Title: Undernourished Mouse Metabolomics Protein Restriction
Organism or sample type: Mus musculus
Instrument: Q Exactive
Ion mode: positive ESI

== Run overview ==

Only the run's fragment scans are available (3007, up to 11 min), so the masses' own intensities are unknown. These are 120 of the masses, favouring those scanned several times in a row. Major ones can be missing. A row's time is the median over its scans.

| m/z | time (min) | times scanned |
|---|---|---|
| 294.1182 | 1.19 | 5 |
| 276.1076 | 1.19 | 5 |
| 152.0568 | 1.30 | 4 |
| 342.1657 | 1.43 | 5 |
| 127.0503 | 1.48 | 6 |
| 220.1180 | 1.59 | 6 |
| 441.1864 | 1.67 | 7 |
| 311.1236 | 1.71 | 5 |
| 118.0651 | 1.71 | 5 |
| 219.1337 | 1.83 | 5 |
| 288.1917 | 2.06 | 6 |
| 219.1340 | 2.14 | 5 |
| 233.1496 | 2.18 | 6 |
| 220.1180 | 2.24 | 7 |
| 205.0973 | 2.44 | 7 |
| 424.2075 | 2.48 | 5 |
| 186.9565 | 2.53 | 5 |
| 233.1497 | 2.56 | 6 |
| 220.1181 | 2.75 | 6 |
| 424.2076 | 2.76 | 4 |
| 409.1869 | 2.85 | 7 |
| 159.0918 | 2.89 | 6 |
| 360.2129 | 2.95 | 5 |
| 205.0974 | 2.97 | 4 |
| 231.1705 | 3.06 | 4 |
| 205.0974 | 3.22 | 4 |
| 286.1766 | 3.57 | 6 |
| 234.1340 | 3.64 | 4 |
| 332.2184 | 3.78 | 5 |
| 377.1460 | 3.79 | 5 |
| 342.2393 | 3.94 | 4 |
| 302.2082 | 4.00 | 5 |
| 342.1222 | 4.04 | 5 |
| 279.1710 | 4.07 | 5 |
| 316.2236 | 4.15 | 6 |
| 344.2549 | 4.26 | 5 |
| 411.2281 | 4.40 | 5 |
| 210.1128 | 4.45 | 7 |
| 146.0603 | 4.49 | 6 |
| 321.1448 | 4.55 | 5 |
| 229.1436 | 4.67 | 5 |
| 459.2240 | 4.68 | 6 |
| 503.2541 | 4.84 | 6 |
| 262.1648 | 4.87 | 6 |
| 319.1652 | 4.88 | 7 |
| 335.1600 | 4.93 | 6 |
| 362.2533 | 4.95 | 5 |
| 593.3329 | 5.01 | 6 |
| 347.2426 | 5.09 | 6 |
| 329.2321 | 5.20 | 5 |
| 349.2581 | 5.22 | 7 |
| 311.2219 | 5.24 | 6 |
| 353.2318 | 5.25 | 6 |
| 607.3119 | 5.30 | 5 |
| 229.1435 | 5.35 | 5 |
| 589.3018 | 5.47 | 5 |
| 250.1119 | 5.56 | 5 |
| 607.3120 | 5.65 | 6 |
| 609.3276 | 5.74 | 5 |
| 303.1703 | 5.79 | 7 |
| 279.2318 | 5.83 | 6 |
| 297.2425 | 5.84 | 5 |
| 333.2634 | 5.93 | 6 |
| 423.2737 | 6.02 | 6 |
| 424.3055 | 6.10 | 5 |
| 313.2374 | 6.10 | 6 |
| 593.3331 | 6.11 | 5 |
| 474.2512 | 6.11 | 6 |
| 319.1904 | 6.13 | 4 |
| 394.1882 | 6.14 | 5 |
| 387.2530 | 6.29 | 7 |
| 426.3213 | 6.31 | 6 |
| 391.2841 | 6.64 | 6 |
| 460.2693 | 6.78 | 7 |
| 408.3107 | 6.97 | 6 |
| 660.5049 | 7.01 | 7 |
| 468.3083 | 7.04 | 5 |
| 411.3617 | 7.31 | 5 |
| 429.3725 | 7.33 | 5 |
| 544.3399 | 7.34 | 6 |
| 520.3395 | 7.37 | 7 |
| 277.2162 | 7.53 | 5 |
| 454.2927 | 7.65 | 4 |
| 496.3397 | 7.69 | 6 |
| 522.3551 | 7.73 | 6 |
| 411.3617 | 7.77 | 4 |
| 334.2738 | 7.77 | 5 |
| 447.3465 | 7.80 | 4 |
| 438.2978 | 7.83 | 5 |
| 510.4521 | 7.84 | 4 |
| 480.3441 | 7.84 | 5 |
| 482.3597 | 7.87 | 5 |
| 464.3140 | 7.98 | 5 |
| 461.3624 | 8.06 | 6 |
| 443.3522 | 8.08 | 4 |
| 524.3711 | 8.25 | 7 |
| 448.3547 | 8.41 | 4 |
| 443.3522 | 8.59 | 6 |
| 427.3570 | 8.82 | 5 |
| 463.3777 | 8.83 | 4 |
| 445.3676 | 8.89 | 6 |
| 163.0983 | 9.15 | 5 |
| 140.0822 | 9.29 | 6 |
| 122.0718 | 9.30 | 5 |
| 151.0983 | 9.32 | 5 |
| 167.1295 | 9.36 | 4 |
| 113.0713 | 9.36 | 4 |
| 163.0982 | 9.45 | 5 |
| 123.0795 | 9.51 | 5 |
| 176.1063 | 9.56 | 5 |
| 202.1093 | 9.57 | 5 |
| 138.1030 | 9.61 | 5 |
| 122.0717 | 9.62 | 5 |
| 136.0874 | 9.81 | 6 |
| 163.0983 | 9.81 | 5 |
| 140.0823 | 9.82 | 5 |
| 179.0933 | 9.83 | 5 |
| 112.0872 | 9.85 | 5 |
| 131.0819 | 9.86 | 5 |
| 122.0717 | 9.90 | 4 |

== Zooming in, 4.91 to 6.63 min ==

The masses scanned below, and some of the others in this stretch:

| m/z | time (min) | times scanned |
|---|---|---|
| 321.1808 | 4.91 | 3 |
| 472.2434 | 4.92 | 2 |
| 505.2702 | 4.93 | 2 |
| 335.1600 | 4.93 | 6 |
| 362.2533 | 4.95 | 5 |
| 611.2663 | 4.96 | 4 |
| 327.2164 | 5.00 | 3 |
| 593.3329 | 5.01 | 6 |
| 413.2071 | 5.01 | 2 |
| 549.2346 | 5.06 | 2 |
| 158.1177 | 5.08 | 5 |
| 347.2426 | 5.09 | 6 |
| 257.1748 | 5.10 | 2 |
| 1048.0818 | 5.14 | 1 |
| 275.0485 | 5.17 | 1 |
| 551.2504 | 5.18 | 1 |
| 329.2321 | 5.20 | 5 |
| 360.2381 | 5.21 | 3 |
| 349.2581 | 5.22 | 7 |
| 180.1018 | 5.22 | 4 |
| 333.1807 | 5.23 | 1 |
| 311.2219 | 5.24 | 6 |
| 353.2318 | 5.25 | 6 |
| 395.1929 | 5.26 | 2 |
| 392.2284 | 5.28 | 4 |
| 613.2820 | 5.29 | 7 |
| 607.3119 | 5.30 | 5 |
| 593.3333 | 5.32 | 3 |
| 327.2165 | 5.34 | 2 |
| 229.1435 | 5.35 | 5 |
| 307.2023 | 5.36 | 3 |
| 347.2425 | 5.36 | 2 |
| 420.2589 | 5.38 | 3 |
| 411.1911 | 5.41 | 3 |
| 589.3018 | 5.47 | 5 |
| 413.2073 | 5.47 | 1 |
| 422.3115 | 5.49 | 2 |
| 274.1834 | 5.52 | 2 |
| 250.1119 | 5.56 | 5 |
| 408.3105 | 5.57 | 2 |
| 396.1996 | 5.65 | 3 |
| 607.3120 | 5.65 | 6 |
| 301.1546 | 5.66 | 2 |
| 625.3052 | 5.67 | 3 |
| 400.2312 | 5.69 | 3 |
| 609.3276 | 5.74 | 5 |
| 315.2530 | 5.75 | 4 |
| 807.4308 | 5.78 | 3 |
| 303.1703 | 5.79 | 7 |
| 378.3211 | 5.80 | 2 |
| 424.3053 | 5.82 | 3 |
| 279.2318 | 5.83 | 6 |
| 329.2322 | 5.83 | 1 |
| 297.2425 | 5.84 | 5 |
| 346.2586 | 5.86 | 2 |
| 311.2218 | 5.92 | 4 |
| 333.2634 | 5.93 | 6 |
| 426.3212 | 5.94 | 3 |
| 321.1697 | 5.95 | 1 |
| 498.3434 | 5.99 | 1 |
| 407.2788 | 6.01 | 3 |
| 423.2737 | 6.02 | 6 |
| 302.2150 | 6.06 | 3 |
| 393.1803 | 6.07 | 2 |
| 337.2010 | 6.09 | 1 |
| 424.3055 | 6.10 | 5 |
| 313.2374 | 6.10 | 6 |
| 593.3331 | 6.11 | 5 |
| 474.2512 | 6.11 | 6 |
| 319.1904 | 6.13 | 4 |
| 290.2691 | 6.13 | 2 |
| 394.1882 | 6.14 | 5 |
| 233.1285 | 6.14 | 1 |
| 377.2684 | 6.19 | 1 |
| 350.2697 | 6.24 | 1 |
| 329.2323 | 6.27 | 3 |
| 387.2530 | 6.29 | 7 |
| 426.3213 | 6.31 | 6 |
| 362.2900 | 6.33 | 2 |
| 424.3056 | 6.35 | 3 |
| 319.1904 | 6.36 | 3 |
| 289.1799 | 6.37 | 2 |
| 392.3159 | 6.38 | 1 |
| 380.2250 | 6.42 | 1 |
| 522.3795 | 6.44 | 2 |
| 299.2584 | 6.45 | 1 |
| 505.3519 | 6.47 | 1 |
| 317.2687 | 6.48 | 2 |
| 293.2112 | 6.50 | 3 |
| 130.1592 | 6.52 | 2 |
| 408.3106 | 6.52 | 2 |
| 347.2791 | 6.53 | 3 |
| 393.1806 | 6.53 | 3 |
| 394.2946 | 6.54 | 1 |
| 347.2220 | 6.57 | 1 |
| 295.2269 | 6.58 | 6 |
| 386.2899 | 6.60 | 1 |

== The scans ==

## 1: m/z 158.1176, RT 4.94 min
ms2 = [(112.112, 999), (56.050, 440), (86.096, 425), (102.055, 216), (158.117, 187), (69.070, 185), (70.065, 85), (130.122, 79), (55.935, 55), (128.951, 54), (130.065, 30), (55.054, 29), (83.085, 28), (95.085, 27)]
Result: Likely formula C8H15NO2 ([M+H]+, ion C8H16NO2+).
Annotated peaks: m/z 56.050 C3H6N+ | m/z 69.070 C5H9+ loss of C3H7NO2 | m/z 70.065 C4H8N+ loss of C4H8O2 | m/z 86.096 C5H12N+ loss of C3H4O2 | m/z 102.055 C4H8NO2+ loss of C4H8 | m/z 112.112 C7H14N+ loss of CH2O2 | m/z 130.122 C7H16NO+ loss of CO | m/z 158.117 C8H16NO2+ (precursor)
Ranked candidates for C8H15NO2 [M+H]+: 2-(ethenylamino)-4-methylpentanoic acid, C=CNC(CC(C)C)C(=O)O, p=13% | 2-methyl-4-(2-methylpropyl)-1,3-oxazolidin-5-one, CC(C)CC1NC(C)OC1=O, p=4% | something else, p=83%

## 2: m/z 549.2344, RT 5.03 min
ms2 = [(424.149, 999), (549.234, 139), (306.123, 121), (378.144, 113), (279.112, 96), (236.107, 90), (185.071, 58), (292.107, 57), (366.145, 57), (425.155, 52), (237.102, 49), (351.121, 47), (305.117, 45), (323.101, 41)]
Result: Ranked ion formulas (unconfirmed): C29H33N4O7+, score 0.09. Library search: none.

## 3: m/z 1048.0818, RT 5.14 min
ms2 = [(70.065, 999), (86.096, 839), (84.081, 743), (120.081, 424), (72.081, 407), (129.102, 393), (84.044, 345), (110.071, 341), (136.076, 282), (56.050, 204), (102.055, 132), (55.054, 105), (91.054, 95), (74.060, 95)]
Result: Low-mass fragments fit 136.076 C8H10NO+, 129.102 C6H13N2O+, 120.081 C8H10N+, 110.071 C5H8N3+, 102.055 C4H8NO2+, 91.054 C7H7+, 86.096 C5H12N+, 84.081 C5H10N+, 84.044 C4H6NO+, 74.060 C3H8NO+, 72.081 C4H10N+, 70.065 C4H8N+, 56.050 C3H6N+, 55.054 C4H7+. No formula scored well. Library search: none.

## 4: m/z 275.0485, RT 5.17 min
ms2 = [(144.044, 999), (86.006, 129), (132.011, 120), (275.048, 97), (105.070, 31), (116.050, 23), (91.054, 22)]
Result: Likely formula C13H10N2O3S ([M+H]+, ion C13H11N2O3S+).
Annotated peaks: m/z 86.006 C3H4NS+ | m/z 132.011 C4H6NO2S+ | m/z 144.044 C9H6NO+ | m/z 275.048 C13H11N2O3S+ (precursor)
Ranked candidates for C13H10N2O3S [M+H]+: Indolokine A4, O=C(C1=NC(C(=O)O)CS1)c1c[nH]c2ccccc12, p=49% | something else, p=51%

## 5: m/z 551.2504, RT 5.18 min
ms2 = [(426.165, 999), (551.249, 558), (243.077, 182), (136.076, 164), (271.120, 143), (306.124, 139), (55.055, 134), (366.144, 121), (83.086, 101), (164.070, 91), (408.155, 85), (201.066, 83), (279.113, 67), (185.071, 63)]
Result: Low-mass fragments fit 136.076 C8H10NO+, 83.086 C6H11+, 55.055 C4H7+. Ranked ion formulas (unconfirmed): C29H35N4O7+, score 0.09. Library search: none.

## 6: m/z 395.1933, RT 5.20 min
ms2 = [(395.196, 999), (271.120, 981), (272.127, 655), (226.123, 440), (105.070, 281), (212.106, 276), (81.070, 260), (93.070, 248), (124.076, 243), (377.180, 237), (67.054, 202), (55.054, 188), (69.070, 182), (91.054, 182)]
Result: Low-mass fragments fit 124.076 C7H10NO+, 105.070 C8H9+, 93.070 C7H9+, 91.054 C7H7+, 81.070 C6H9+, 69.070 C5H9+, 67.054 C5H7+, 55.054 C4H7+. Ranked ion formulas (unconfirmed): C18H27N4O6+, score 0.21. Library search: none.

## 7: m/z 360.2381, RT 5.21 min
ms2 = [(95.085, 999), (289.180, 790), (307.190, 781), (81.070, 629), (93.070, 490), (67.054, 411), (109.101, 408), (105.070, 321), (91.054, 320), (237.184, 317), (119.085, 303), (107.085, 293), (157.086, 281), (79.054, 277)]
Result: Likely formula C18H30O6 ([M+NH4]+, ion C18H34NO6+).
Annotated peaks: m/z 67.054 C5H7+ | m/z 79.054 C6H7+ | m/z 81.070 C6H9+ | m/z 91.054 C7H7+ | m/z 93.070 C7H9+ | m/z 95.085 C7H11+ | m/z 105.070 C8H9+ | m/z 107.085 C8H11+ | m/z 109.101 C8H13+ | m/z 119.085 C9H11+ | m/z 157.086 C8H13O3+ | m/z 237.184 C15H25O2+ | m/z 289.180 C18H25O3+ | m/z 307.190 C18H27O4+ loss of 2 H2O + NH3

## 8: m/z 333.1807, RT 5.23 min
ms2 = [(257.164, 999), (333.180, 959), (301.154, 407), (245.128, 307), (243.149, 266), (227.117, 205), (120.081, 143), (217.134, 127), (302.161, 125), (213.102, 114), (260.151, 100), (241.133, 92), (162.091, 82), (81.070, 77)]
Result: Likely formula C18H24N2O4 ([M+H]+, ion C18H25N2O4+).
Annotated peaks: m/z 81.070 C6H9+ | m/z 120.081 C8H10N+ | m/z 162.091 C10H12NO+ | m/z 213.102 C13H13N2O+ | m/z 217.134 C13H17N2O+ | m/z 227.117 C14H15N2O+ | m/z 241.133 C15H17N2O+ loss of C3H8O3 | m/z 243.149 C15H19N2O+ loss of C3H6O3 | m/z 245.128 C14H17N2O2+ loss of C4H8O2 | m/z 257.164 C16H21N2O+ loss of C2H4O3 | m/z 260.151 C15H20N2O2+• | m/z 301.154 C17H21N2O3+ loss of CH4O | m/z 302.161 C17H22N2O3+• | m/z 333.180 C18H25N2O4+ (precursor)

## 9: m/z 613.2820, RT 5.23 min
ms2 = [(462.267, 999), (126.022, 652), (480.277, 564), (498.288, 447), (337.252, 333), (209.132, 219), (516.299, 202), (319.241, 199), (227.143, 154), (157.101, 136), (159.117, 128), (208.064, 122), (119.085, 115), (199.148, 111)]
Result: Composition C26H49N2O10S2+; not identified further. Class: Steroids and steroid derivatives.
Annotated peaks: m/z 119.085 C9H11+ | m/z 126.022 C2H8NO3S+ | m/z 157.101 C12H13+ | m/z 159.117 C12H15+ | m/z 199.148 C15H19+ | m/z 208.064 C7H14NO4S+ | m/z 227.143 C16H19O+ | m/z 516.299 C26H46NO7S+ loss of H3NO3S

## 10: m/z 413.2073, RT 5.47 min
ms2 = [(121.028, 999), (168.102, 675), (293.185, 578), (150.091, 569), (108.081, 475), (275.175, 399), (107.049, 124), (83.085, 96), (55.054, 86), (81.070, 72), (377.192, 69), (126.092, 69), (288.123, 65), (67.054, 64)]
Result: Composition C23H29N2O5+; not identified further.
Annotated peaks: m/z 55.054 C4H7+ | m/z 67.054 C5H7+ | m/z 81.070 C6H9+ | m/z 83.085 C6H11+ | m/z 107.049 C7H7O+ | m/z 108.081 C7H10N+ | m/z 121.028 C7H5O2+ | m/z 126.092 C7H12NO+ | m/z 150.091 C9H12NO+ | m/z 168.102 C9H14NO2+ | m/z 275.175 C16H23N2O2+ | m/z 288.123 C16H18NO4+ | m/z 293.185 C16H25N2O3+

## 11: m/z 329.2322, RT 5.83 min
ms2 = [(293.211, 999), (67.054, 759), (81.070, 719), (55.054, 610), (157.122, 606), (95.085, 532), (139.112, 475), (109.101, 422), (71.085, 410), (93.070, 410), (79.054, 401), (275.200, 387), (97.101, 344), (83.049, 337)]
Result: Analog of FA 18:3;O; mass difference +34.0055, +H2O2. Formula C18H32O5, [M+H]+. Suggests two hydroxyls across a double bond. Treat the relationship as a lead only.
Annotated peaks: m/z 55.054 C4H7+ | m/z 67.054 C5H7+ | m/z 71.085 C5H11+ | m/z 79.054 C6H7+ | m/z 81.070 C6H9+ | m/z 83.049 C5H7O+ | m/z 93.070 C7H9+ | m/z 95.085 C7H11+ | m/z 97.101 C7H13+ | m/z 109.101 C8H13+ | m/z 157.122 C9H17O2+

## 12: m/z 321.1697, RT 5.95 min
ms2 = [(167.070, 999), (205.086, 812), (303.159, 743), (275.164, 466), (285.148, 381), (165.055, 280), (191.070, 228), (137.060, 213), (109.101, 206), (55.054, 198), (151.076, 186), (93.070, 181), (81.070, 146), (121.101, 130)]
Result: Composition C18H25O5+; not identified further.
Annotated peaks: m/z 55.054 C4H7+ | m/z 81.070 C6H9+ | m/z 93.070 C7H9+ | m/z 109.101 C8H13+ | m/z 121.101 C9H13+ | m/z 137.060 C8H9O2+ | m/z 151.076 C9H11O2+ | m/z 165.055 C9H9O3+ | m/z 167.070 C9H11O3+ | m/z 191.070 C11H11O3+ | m/z 205.086 C12H13O3+ | m/z 275.164 C17H23O3+ loss of CH2O2 | m/z 285.148 C18H21O3+ loss of 2 H2O | m/z 303.159 C18H23O4+ loss of H2O

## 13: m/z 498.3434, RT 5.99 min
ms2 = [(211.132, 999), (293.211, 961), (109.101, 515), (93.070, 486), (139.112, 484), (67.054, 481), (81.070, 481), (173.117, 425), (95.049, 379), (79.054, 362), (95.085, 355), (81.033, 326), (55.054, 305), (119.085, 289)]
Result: Composition C27H48NO7+; not identified further.
Annotated peaks: m/z 55.054 C4H7+ | m/z 67.054 C5H7+ | m/z 79.054 C6H7+ | m/z 81.033 C5H5O+ | m/z 81.070 C6H9+ | m/z 93.070 C7H9+ | m/z 95.049 C6H7O+ | m/z 95.085 C7H11+ | m/z 109.101 C8H13+ | m/z 119.085 C9H11+ | m/z 139.112 C9H15O+ | m/z 173.117 C9H17O3+ | m/z 211.132 C12H19O3+ | m/z 293.211 C18H29O3+

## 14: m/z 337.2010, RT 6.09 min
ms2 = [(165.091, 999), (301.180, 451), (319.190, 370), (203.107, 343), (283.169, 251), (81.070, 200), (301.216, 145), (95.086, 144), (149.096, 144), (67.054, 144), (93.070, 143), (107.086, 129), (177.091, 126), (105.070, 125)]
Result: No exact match. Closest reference: FA 18:2;O3 ([M+H-2H2O]+ 293.2111), shifted by +43.9898 (+CO2). Ion formula C19H29O5+. The link is tentative.
Annotated peaks: m/z 67.054 C5H7+ | m/z 81.070 C6H9+ | m/z 93.070 C7H9+ | m/z 95.086 C7H11+ | m/z 105.070 C8H9+ | m/z 107.086 C8H11+ | m/z 149.096 C10H13O+ | m/z 165.091 C10H13O2+ | m/z 177.091 C11H13O2+ | m/z 203.107 C13H15O2+ | m/z 283.169 C19H23O2+ loss of 3 H2O | m/z 301.180 C19H25O3+ loss of 2 H2O | m/z 319.190 C19H27O4+ loss of H2O

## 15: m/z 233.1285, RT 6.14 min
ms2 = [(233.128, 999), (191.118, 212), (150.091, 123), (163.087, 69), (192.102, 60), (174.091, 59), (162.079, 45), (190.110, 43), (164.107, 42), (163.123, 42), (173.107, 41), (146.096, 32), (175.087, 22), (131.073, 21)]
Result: Likely formula C13H16N2O2 ([M+H]+, ion C13H17N2O2+).
Annotated peaks: m/z 146.096 C10H12N+ loss of C3H5NO2 | m/z 150.091 C9H12NO+ loss of C4H5NO | m/z 162.079 C9H10N2O+• | m/z 163.087 C9H11N2O+ loss of C4H6O | m/z 163.123 C10H15N2+ loss of C3H2O2 | m/z 164.107 C10H14NO+ loss of C3H3NO | m/z 173.107 C11H13N2+ loss of C2H4O2 | m/z 174.091 C11H12NO+ loss of C2H5NO | m/z 175.087 C10H11N2O+ loss of C3H6O | m/z 190.110 C11H14N2O+• | m/z 191.118 C11H15N2O+ loss of C2H2O | m/z 192.102 C11H14NO2+ loss of C2H3N | m/z 233.128 C13H17N2O2+ (precursor)

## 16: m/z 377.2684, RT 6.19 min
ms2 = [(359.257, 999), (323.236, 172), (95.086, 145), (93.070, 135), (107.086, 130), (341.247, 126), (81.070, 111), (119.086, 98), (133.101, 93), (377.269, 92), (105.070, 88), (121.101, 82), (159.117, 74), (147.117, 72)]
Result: Level 3: related to the [M+H-H2O]+ ion of Deoxycholic acid, CC(CCC(=O)O)C1CCC2C3CCC4CC(O)CCC4(C)C3CC(O)C12C, with +O -CH2 (+1.9793 Da). That gives C23H37O4+. The formula is firmer than the structure.
Annotated peaks: m/z 81.070 C6H9+ | m/z 93.070 C7H9+ | m/z 95.086 C7H11+ | m/z 105.070 C8H9+ | m/z 107.086 C8H11+ | m/z 119.086 C9H11+ | m/z 121.101 C9H13+ | m/z 133.101 C10H13+ | m/z 147.117 C11H15+ | m/z 159.117 C12H15+ | m/z 323.236 C23H31O+ loss of 3 H2O | m/z 341.247 C23H33O2+ loss of 2 H2O | m/z 359.257 C23H35O3+ loss of H2O | m/z 377.269 C23H37O4+ (precursor)

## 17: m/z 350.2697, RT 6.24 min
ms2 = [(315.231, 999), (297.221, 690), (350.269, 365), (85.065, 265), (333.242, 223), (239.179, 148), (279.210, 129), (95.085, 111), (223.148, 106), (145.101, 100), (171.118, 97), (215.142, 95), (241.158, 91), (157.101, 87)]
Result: Likely formula C21H32O3 ([M+NH4]+, ion C21H36NO3+). Class: Steroids and steroid derivatives.
Annotated peaks: m/z 85.065 C5H9O+ | m/z 95.085 C7H11+ | m/z 145.101 C11H13+ | m/z 157.101 C12H13+ | m/z 239.179 C18H23+ | m/z 279.210 C21H27+ | m/z 297.221 C21H29O+ loss of 2 H2O + NH3 | m/z 315.231 C21H31O2+ loss of H2O + NH3 | m/z 333.242 C21H33O3+ loss of NH3 | m/z 350.269 C21H36NO3+ (precursor)
Ranked candidates for C21H32O3 [M+NH4]+: 11alpha-Hydroxy-5beta-pregnane-3,20-dione, CC(=O)C1CCC2C3CCC4CC(=O)CCC4(C)C3C(O)CC12C, p=11% | CC(=O)C1CCC2C3CC4OC45CC(O)CCC5(C)C3CCC12C, p=6% | something else, p=83%

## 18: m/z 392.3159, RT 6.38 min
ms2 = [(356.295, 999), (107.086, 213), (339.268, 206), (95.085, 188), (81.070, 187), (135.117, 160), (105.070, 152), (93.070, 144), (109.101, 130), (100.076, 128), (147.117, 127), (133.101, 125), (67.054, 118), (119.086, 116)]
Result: Composition C24H42NO3+; not identified further. Class: Steroids and steroid derivatives.
Annotated peaks: m/z 67.054 C5H7+ | m/z 81.070 C6H9+ | m/z 93.070 C7H9+ | m/z 95.085 C7H11+ | m/z 100.076 C5H10NO+ | m/z 105.070 C8H9+ | m/z 107.086 C8H11+ | m/z 109.101 C8H13+ | m/z 119.086 C9H11+ | m/z 133.101 C10H13+ | m/z 135.117 C10H15+ | m/z 147.117 C11H15+ | m/z 339.268 C24H35O+ loss of 2 H2O + NH3 | m/z 356.295 C24H38NO+ loss of 2 H2O

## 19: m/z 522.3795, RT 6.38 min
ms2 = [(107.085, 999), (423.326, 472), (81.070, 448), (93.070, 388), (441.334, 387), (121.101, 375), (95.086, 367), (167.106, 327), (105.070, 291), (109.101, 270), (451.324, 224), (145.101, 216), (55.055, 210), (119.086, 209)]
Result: Composition C30H52NO6+; not identified further. Class: Prenol lipids.
Annotated peaks: m/z 55.055 C4H7+ | m/z 81.070 C6H9+ | m/z 93.070 C7H9+ | m/z 95.086 C7H11+ | m/z 105.070 C8H9+ | m/z 107.085 C8H11+ | m/z 109.101 C8H13+ | m/z 119.086 C9H11+ | m/z 121.101 C9H13+ | m/z 145.101 C11H13+ | m/z 167.106 C10H15O2+ | m/z 423.326 C29H43O2+ | m/z 441.334 C29H45O3+

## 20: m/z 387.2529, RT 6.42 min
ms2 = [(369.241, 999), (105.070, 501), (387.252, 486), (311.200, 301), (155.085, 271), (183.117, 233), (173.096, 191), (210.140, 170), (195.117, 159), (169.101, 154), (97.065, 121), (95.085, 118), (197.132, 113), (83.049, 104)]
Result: Composition C24H35O4+; not identified further. Class: Steroids and steroid derivatives.
Annotated peaks: m/z 83.049 C5H7O+ | m/z 95.085 C7H11+ | m/z 97.065 C6H9O+ | m/z 105.070 C8H9+ | m/z 155.085 C12H11+ | m/z 169.101 C13H13+ | m/z 173.096 C12H13O+ | m/z 183.117 C14H15+ | m/z 195.117 C15H15+ | m/z 197.132 C15H17+ | m/z 210.140 C16H18+• | m/z 311.200 C21H27O2+ loss of C3H8O2 | m/z 369.241 C24H33O3+ loss of H2O | m/z 387.252 C24H35O4+ (precursor)
Ranked candidates: 12alpha-hydroxy-3-oxochola-4,6-dien-24-oate, CC(CCC(=O)O)C1CCC2C3C=CC4=CC(=O)CCC4(C)C3CC(O)C12C as [M+H]+, p=30% | 7alpha,12alpha-dihydroxy-3-oxochol-4-en-24-oate, CC(CCC(=O)O)C1CCC2C3C(O)CC4=CC(=O)CCC4(C)C3CC(O)C12C as [M+H-H2O]+, p=5% | something else, p=65%

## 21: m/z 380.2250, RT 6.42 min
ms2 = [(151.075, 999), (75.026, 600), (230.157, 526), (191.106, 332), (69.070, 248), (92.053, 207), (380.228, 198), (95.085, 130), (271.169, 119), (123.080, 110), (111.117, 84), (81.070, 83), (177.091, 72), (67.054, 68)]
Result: Likely formula C21H33NO3S ([M+H]+, ion C21H34NO3S+). Class: Benzopyrans.
Annotated peaks: m/z 67.054 C5H7+ | m/z 69.070 C5H9+ | m/z 75.026 C3H7S+ | m/z 81.070 C6H9+ | m/z 92.053 C3H10NS+ | m/z 95.085 C7H11+ | m/z 111.117 C8H15+ | m/z 123.080 C8H11O+ | m/z 151.075 C9H11O2+ | m/z 177.091 C11H13O2+ | m/z 191.106 C12H15O2+ | m/z 230.157 C12H24NOS+ | m/z 271.169 C18H23O2+ | m/z 380.228 C21H34NO3S+ (precursor)
Ranked candidates for C21H33NO3S [M+H]+: CSCCNC(=O)C(C)CCCC1(C)CCc2cc(O)c(C)c(C)c2O1 (in silico), p=21% | something else, p=79%

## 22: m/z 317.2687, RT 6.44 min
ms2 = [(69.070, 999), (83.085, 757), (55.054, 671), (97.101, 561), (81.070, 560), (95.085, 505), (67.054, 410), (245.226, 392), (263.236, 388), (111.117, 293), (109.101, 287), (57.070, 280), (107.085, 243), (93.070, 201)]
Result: Tentative: 9,10-Dihydroxystearic acid (C18H36O4, [M+H]+), CCCCCCCCC(O)C(O)CCCCCCCC(=O)O, or a close isomer. In shorthand, FA 18:0;O2. Chain, branch and double-bond positions are not determined. Belongs to Lipids and lipid-like molecules > Fatty Acyls.
Annotated peaks: m/z 55.054 C4H7+ | m/z 57.070 C4H9+ | m/z 67.054 C5H7+ | m/z 69.070 C5H9+ | m/z 81.070 C6H9+ | m/z 83.085 C6H11+ | m/z 95.085 C7H11+ | m/z 97.101 C7H13+ | m/z 109.101 C8H13+ | m/z 263.236 C18H31O+ loss of 3 H2O

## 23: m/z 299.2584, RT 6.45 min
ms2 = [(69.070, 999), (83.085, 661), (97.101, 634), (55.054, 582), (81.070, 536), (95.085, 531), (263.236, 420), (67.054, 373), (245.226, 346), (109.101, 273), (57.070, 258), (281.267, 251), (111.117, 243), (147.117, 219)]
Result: Appears at about the same time as scan 22, and together they fit one molecule, C18H36O4, as [M+H]+ there and [M+H-H2O]+ here. That would make the ion C18H35O3+.
Annotated peaks: m/z 55.054 C4H7+ | m/z 57.070 C4H9+ | m/z 67.054 C5H7+ | m/z 69.070 C5H9+ | m/z 81.070 C6H9+ | m/z 83.085 C6H11+ | m/z 95.085 C7H11+ | m/z 97.101 C7H13+ | m/z 109.101 C8H13+ | m/z 111.117 C8H15+ | m/z 147.117 C11H15+ | m/z 245.226 C18H29+ loss of 3 H2O | m/z 263.236 C18H31O+ loss of 2 H2O

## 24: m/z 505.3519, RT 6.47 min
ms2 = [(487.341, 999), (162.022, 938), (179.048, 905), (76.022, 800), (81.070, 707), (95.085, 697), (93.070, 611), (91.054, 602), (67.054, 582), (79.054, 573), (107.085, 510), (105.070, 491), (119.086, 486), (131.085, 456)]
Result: Ion formula probably C30H49O6+.
Annotated peaks: m/z 67.054 C5H7+ | m/z 79.054 C6H7+ | m/z 81.070 C6H9+ | m/z 91.054 C7H7+ | m/z 93.070 C7H9+ | m/z 95.085 C7H11+ | m/z 105.070 C8H9+ | m/z 107.085 C8H11+ | m/z 119.086 C9H11+ | m/z 131.085 C10H11+ | m/z 179.048 C13H7O+ | m/z 487.341 C30H47O5+ loss of H2O

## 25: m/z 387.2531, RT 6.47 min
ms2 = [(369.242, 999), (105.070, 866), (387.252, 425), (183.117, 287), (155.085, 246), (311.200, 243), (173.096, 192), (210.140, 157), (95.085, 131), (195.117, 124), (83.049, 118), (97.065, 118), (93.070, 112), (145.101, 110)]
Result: Composition C24H35O4+; not identified further. Class: Steroids and steroid derivatives.
Annotated peaks: m/z 83.049 C5H7O+ | m/z 93.070 C7H9+ | m/z 95.085 C7H11+ | m/z 97.065 C6H9O+ | m/z 105.070 C8H9+ | m/z 145.101 C11H13+ | m/z 155.085 C12H11+ | m/z 173.096 C12H13O+ | m/z 183.117 C14H15+ | m/z 195.117 C15H15+ | m/z 210.140 C16H18+• | m/z 311.200 C21H27O2+ loss of C3H8O2 | m/z 369.242 C24H33O3+ loss of H2O | m/z 387.252 C24H35O4+ (precursor)
Ranked candidates: 12alpha-hydroxy-3-oxochola-4,6-dien-24-oate, CC(CCC(=O)O)C1CCC2C3C=CC4=CC(=O)CCC4(C)C3CC(O)C12C as [M+H]+, p=8% | 7alpha,12alpha-dihydroxy-3-oxochol-4-en-24-oate, CC(CCC(=O)O)C1CCC2C3C(O)CC4=CC(=O)CCC4(C)C3CC(O)C12C as [M+H-H2O]+, p=5% | something else, p=87%

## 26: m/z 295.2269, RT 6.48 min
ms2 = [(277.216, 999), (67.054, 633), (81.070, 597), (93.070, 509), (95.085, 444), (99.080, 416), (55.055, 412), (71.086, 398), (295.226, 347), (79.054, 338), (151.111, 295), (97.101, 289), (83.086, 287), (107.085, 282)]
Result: Composition C18H31O3+; not identified further.
Annotated peaks: m/z 55.055 C4H7+ | m/z 67.054 C5H7+ | m/z 71.086 C5H11+ | m/z 79.054 C6H7+ | m/z 81.070 C6H9+ | m/z 83.086 C6H11+ | m/z 93.070 C7H9+ | m/z 95.085 C7H11+ | m/z 97.101 C7H13+ | m/z 99.080 C6H11O+ | m/z 107.085 C8H11+ | m/z 151.111 C10H15O+ | m/z 277.216 C18H29O2+ loss of H2O | m/z 295.226 C18H31O3+ (precursor)

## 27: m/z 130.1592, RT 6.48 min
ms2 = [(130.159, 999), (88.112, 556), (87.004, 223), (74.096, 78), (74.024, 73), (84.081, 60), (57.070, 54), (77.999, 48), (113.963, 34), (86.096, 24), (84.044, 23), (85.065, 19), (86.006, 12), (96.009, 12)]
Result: Composition C8H20N+; not identified further. Class: Organonitrogen compounds.
Annotated peaks: m/z 57.070 C4H9+ loss of C4H11N | m/z 74.096 C4H12N+ loss of C4H8 | m/z 86.096 C5H12N+ loss of C3H8 | m/z 88.112 C5H14N+ loss of C3H6 | m/z 130.159 C8H20N+ (precursor)

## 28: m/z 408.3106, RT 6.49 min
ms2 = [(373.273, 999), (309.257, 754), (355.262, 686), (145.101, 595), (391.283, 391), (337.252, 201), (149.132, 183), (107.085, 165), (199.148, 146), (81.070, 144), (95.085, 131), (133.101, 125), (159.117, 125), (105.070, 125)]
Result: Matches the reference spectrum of 12-Ketolithocholic acid. Formula C24H38O4, ion [M+NH4]+, structure C(CC(C)C1CCC2C3CCC4CC(O)CCC4(C)C3CC(=O)C12C)C(=O)O. Isomers are not excluded. (Steroids and steroid derivatives).
Annotated peaks: m/z 81.070 C6H9+ | m/z 95.085 C7H11+ | m/z 105.070 C8H9+ | m/z 107.085 C8H11+ | m/z 133.101 C10H13+ | m/z 145.101 C11H13+ | m/z 149.132 C11H17+ | m/z 159.117 C12H15+ | m/z 199.148 C15H19+ | m/z 309.257 C23H33+ | m/z 337.252 C24H33O+ | m/z 355.262 C24H35O2+ loss of 2 H2O + NH3 | m/z 373.273 C24H37O3+ loss of H2O + NH3 | m/z 391.283 C24H39O4+ loss of NH3

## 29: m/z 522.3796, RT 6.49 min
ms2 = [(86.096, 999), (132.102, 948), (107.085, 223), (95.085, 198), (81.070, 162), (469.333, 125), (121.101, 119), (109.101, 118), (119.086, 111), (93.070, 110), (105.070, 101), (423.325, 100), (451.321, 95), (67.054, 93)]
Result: Level 3: related to the [M+H-H2O]+ ion of Ile-HDCA, CCC(C)C(NC(=O)CCC(C)C1CCC2C3CC(O)C4CC(O)CCC4(C)C3CCC12C)C(=O)O, with +H2O2 (+34.0055 Da). Ion formula C30H52NO6+. The formula is firmer than the structure.
Annotated peaks: m/z 67.054 C5H7+ | m/z 81.070 C6H9+ | m/z 86.096 C5H12N+ | m/z 93.070 C7H9+ | m/z 95.085 C7H11+ | m/z 105.070 C8H9+ | m/z 107.085 C8H11+ | m/z 109.101 C8H13+ | m/z 119.086 C9H11+ | m/z 121.101 C9H13+ | m/z 132.102 C6H14NO2+

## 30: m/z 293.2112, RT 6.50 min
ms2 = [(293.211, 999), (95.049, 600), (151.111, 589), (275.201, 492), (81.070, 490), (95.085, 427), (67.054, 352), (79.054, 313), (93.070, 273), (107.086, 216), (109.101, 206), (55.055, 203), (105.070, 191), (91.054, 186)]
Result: Composition C18H29O3+; not identified further.
Annotated peaks: m/z 55.055 C4H7+ | m/z 67.054 C5H7+ | m/z 79.054 C6H7+ | m/z 81.070 C6H9+ | m/z 91.054 C7H7+ | m/z 93.070 C7H9+ | m/z 95.049 C6H7O+ | m/z 95.085 C7H11+ | m/z 105.070 C8H9+ | m/z 107.086 C8H11+ | m/z 109.101 C8H13+ | m/z 151.111 C10H15O+ | m/z 275.201 C18H27O2+ loss of H2O | m/z 293.211 C18H29O3+ (precursor)

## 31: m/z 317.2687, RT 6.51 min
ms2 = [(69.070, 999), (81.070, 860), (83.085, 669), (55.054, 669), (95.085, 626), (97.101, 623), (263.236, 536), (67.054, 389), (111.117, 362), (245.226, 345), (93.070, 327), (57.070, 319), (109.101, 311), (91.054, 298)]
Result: Tentative: 9,10-Dihydroxystearic acid (C18H36O4, [M+H]+), CCCCCCCCC(O)C(O)CCCCCCCC(=O)O, or a close isomer. The spectrum does not place double bonds or branches. (Fatty Acyls).
Annotated peaks: m/z 55.054 C4H7+ | m/z 57.070 C4H9+ | m/z 67.054 C5H7+ | m/z 69.070 C5H9+ | m/z 81.070 C6H9+ | m/z 83.085 C6H11+ | m/z 95.085 C7H11+ | m/z 97.101 C7H13+ | m/z 109.101 C8H13+ | m/z 263.236 C18H31O+ loss of 3 H2O

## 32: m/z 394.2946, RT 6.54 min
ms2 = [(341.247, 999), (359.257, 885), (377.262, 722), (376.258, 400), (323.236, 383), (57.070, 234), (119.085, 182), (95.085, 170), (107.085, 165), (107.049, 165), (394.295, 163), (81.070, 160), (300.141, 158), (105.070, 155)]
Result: Likely formula C23H36O4 ([M+NH4]+, ion C23H40NO4+). Class: Steroids and steroid derivatives.
Annotated peaks: m/z 57.070 C4H9+ | m/z 81.070 C6H9+ | m/z 95.085 C7H11+ | m/z 105.070 C8H9+ | m/z 107.049 C7H7O+ | m/z 107.085 C8H11+ | m/z 119.085 C9H11+ | m/z 323.236 C23H31O+ | m/z 341.247 C23H33O2+ loss of 2 H2O + NH3 | m/z 359.257 C23H35O3+ loss of H2O + NH3 | m/z 394.295 C23H40NO4+ (precursor)
Ranked candidates for C23H36O4 [M+NH4]+: Nor-3k, 7a-COOH, CC(CC(=O)O)C1CCC2C3C(O)CC4CC(=O)CCC4(C)C3CCC12C, p=10% | CC(CC(=O)O)C1CCC2C3CC(O)C4CC(=O)CCC4(C)C3CCC12C, p=8% | something else, p=82%

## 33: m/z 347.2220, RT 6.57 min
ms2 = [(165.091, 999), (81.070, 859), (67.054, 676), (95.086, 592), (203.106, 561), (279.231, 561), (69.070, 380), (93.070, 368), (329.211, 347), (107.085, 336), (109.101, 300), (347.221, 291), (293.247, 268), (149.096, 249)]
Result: Composition C21H31O4+; not identified further.
Annotated peaks: m/z 67.054 C5H7+ | m/z 69.070 C5H9+ | m/z 81.070 C6H9+ | m/z 93.070 C7H9+ | m/z 95.086 C7H11+ | m/z 107.085 C8H11+ | m/z 109.101 C8H13+ | m/z 149.096 C10H13O+ | m/z 165.091 C10H13O2+ | m/z 203.106 C13H15O2+ | m/z 329.211 C21H29O3+ loss of H2O | m/z 347.221 C21H31O4+ (precursor)

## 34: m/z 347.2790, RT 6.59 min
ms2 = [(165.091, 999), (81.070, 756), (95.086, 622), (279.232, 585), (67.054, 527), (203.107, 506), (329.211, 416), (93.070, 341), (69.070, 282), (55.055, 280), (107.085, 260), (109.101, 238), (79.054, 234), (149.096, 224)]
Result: Likely formula C19H38O5 ([M+H]+, ion C19H39O5+). Class: Fatty Acyls.
Annotated peaks: m/z 55.055 C4H7+ | m/z 67.054 C5H7+ | m/z 69.070 C5H9+ | m/z 79.054 C6H7+ | m/z 81.070 C6H9+ | m/z 93.070 C7H9+ | m/z 95.086 C7H11+ | m/z 107.085 C8H11+ | m/z 109.101 C8H13+ | m/z 149.096 C10H13O+ | m/z 165.091 C10H13O2+ | m/z 279.232 C18H31O2+

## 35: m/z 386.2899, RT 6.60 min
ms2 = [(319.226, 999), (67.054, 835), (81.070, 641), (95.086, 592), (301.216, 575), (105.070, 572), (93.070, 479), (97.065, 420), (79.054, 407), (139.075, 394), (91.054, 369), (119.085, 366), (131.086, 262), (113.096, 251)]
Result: Composition C21H40NO5+; not identified further.
Annotated peaks: m/z 67.054 C5H7+ | m/z 79.054 C6H7+ | m/z 81.070 C6H9+ | m/z 91.054 C7H7+ | m/z 93.070 C7H9+ | m/z 95.086 C7H11+ | m/z 97.065 C6H9O+ | m/z 105.070 C8H9+ | m/z 113.096 C7H13O+ | m/z 119.085 C9H11+ | m/z 131.086 C10H11+ | m/z 139.075 C8H11O2+ | m/z 301.216 C20H29O2+ | m/z 319.226 C20H31O3+

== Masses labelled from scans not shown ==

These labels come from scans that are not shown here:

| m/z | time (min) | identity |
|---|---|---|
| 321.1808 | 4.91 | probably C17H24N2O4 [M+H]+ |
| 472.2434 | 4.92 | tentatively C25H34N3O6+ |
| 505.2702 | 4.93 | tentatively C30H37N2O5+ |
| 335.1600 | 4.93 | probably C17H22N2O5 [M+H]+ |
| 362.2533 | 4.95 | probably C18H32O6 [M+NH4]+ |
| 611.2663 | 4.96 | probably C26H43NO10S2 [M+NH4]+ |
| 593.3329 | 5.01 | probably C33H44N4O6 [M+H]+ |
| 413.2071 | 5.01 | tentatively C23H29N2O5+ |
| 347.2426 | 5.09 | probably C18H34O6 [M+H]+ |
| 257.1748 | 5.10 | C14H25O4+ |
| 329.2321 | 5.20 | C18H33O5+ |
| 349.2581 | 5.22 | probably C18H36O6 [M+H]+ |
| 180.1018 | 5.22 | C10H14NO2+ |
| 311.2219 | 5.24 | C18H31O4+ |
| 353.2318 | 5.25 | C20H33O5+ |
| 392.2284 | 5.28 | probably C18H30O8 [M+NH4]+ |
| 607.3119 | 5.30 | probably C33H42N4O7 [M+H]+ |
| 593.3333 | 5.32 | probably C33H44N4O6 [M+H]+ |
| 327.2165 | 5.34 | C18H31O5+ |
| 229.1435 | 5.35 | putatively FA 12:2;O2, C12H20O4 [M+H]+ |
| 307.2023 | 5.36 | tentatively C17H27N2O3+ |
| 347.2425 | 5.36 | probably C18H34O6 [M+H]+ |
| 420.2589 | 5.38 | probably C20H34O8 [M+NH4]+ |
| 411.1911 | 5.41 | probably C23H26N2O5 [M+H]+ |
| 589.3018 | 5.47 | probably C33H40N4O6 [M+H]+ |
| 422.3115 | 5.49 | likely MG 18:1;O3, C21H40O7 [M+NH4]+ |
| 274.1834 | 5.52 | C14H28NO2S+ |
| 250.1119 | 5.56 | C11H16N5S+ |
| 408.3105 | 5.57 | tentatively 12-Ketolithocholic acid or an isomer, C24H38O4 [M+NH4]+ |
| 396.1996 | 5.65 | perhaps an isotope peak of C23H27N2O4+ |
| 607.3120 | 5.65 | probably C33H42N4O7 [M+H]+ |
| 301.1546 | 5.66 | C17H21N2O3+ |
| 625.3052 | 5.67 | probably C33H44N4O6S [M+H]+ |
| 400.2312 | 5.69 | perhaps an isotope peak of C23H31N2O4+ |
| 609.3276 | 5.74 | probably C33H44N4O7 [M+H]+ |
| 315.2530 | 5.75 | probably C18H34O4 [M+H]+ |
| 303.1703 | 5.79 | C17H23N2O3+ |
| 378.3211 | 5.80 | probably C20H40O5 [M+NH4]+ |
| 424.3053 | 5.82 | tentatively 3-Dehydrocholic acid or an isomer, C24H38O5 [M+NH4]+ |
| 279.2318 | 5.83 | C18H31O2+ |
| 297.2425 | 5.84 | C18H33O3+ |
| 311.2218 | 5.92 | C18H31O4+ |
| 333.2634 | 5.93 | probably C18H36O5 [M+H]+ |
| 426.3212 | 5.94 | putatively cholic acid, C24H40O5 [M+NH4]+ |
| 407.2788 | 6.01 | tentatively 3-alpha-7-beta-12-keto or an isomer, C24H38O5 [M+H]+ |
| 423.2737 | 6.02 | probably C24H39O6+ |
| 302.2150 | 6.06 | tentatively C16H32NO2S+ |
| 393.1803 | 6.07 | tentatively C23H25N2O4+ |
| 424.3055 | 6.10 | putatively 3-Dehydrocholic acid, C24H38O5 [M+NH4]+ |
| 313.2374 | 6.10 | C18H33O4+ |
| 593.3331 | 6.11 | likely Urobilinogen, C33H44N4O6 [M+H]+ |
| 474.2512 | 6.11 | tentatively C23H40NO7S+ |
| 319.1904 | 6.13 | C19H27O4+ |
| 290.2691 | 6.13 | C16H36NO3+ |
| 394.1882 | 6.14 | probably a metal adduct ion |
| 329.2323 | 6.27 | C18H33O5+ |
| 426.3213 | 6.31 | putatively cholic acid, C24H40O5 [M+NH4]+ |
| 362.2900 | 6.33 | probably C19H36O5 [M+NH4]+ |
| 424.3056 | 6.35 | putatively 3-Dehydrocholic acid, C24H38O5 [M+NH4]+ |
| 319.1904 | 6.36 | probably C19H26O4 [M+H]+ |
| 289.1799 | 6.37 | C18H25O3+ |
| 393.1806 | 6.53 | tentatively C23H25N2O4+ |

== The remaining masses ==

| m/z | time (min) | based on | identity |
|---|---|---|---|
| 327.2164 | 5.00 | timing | probably [M+H-H2O]+ of the molecule that gives 362.2533 (C18H32O6) |
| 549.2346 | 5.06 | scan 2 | unassigned |
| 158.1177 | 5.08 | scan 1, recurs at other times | probably C8H15NO2 [M+H]+ (perhaps background, or a peak's tail) |
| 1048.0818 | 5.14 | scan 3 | unassigned |
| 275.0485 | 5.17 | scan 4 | probably C13H10N2O3S [M+H]+ |
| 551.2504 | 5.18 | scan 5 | unassigned |
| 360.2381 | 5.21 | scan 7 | probably C18H30O6 [M+NH4]+ |
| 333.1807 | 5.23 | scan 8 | probably C18H24N2O4 [M+H]+ |
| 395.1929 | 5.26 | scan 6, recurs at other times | unassigned (perhaps background, or a peak's tail) |
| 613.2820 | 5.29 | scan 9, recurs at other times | C26H49N2O10S2+ (perhaps background, or a peak's tail) |
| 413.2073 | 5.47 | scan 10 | C23H29N2O5+ |
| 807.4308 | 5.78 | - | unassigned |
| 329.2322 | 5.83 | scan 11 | probably C18H32O5 [M+H]+ |
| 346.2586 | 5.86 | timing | probably [M+NH4]+ of the molecule that gives 329.2322 (C18H32O5) |
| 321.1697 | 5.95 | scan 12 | C18H25O5+ |
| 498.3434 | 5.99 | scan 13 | C27H48NO7+ |
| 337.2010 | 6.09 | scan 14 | C19H29O5+ |
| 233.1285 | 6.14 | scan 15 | probably C13H16N2O2 [M+H]+ |
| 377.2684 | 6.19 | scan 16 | C23H37O4+ |
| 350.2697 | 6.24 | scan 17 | probably C21H32O3 [M+NH4]+ |
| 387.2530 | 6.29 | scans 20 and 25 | C24H35O4+ |
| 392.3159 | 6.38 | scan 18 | C24H42NO3+ |
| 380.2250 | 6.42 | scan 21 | probably C21H33NO3S [M+H]+ |
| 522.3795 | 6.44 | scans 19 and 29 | C30H52NO6+ |
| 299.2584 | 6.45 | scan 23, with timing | probably [M+H-H2O]+ of the molecule that gives 317.2687 (tentatively 9,10-Dihydroxystearic acid or an isomer) |
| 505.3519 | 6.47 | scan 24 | tentatively C30H49O6+ |
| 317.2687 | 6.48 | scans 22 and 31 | tentatively 9,10-Dihydroxystearic acid or an isomer, C18H36O4 [M+H]+ |
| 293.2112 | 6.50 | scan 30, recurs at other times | C18H29O3+ (perhaps background, or a peak's tail) |
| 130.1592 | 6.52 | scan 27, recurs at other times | C8H20N+ (perhaps background, or a peak's tail) |
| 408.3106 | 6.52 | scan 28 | putatively 12-Ketolithocholic acid, C24H38O4 [M+NH4]+ |
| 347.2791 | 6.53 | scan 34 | probably C19H38O5 [M+H]+ |
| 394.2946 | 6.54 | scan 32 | probably C23H36O4 [M+NH4]+ |
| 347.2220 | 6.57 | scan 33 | C21H31O4+ |
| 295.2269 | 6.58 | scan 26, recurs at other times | C18H31O3+ (perhaps background, or a peak's tail) |
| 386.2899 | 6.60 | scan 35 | C21H40NO5+ |

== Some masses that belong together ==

- At 4.95 min, 2 masses probably come from one molecule, C18H32O6: 362.2533 [M+NH4]+ and 327.2164 [M+H-H2O]+.
- At 5.83 min, 2 masses probably come from one molecule, C18H32O5: 329.2322 [M+H]+ and 346.2586 [M+NH4]+.
- At 6.48 min, 2 masses probably come from one molecule, tentatively 9,10-Dihydroxystearic acid or an isomer (C18H36O4): 317.2687 [M+H]+ and 299.2584 [M+H-H2O]+.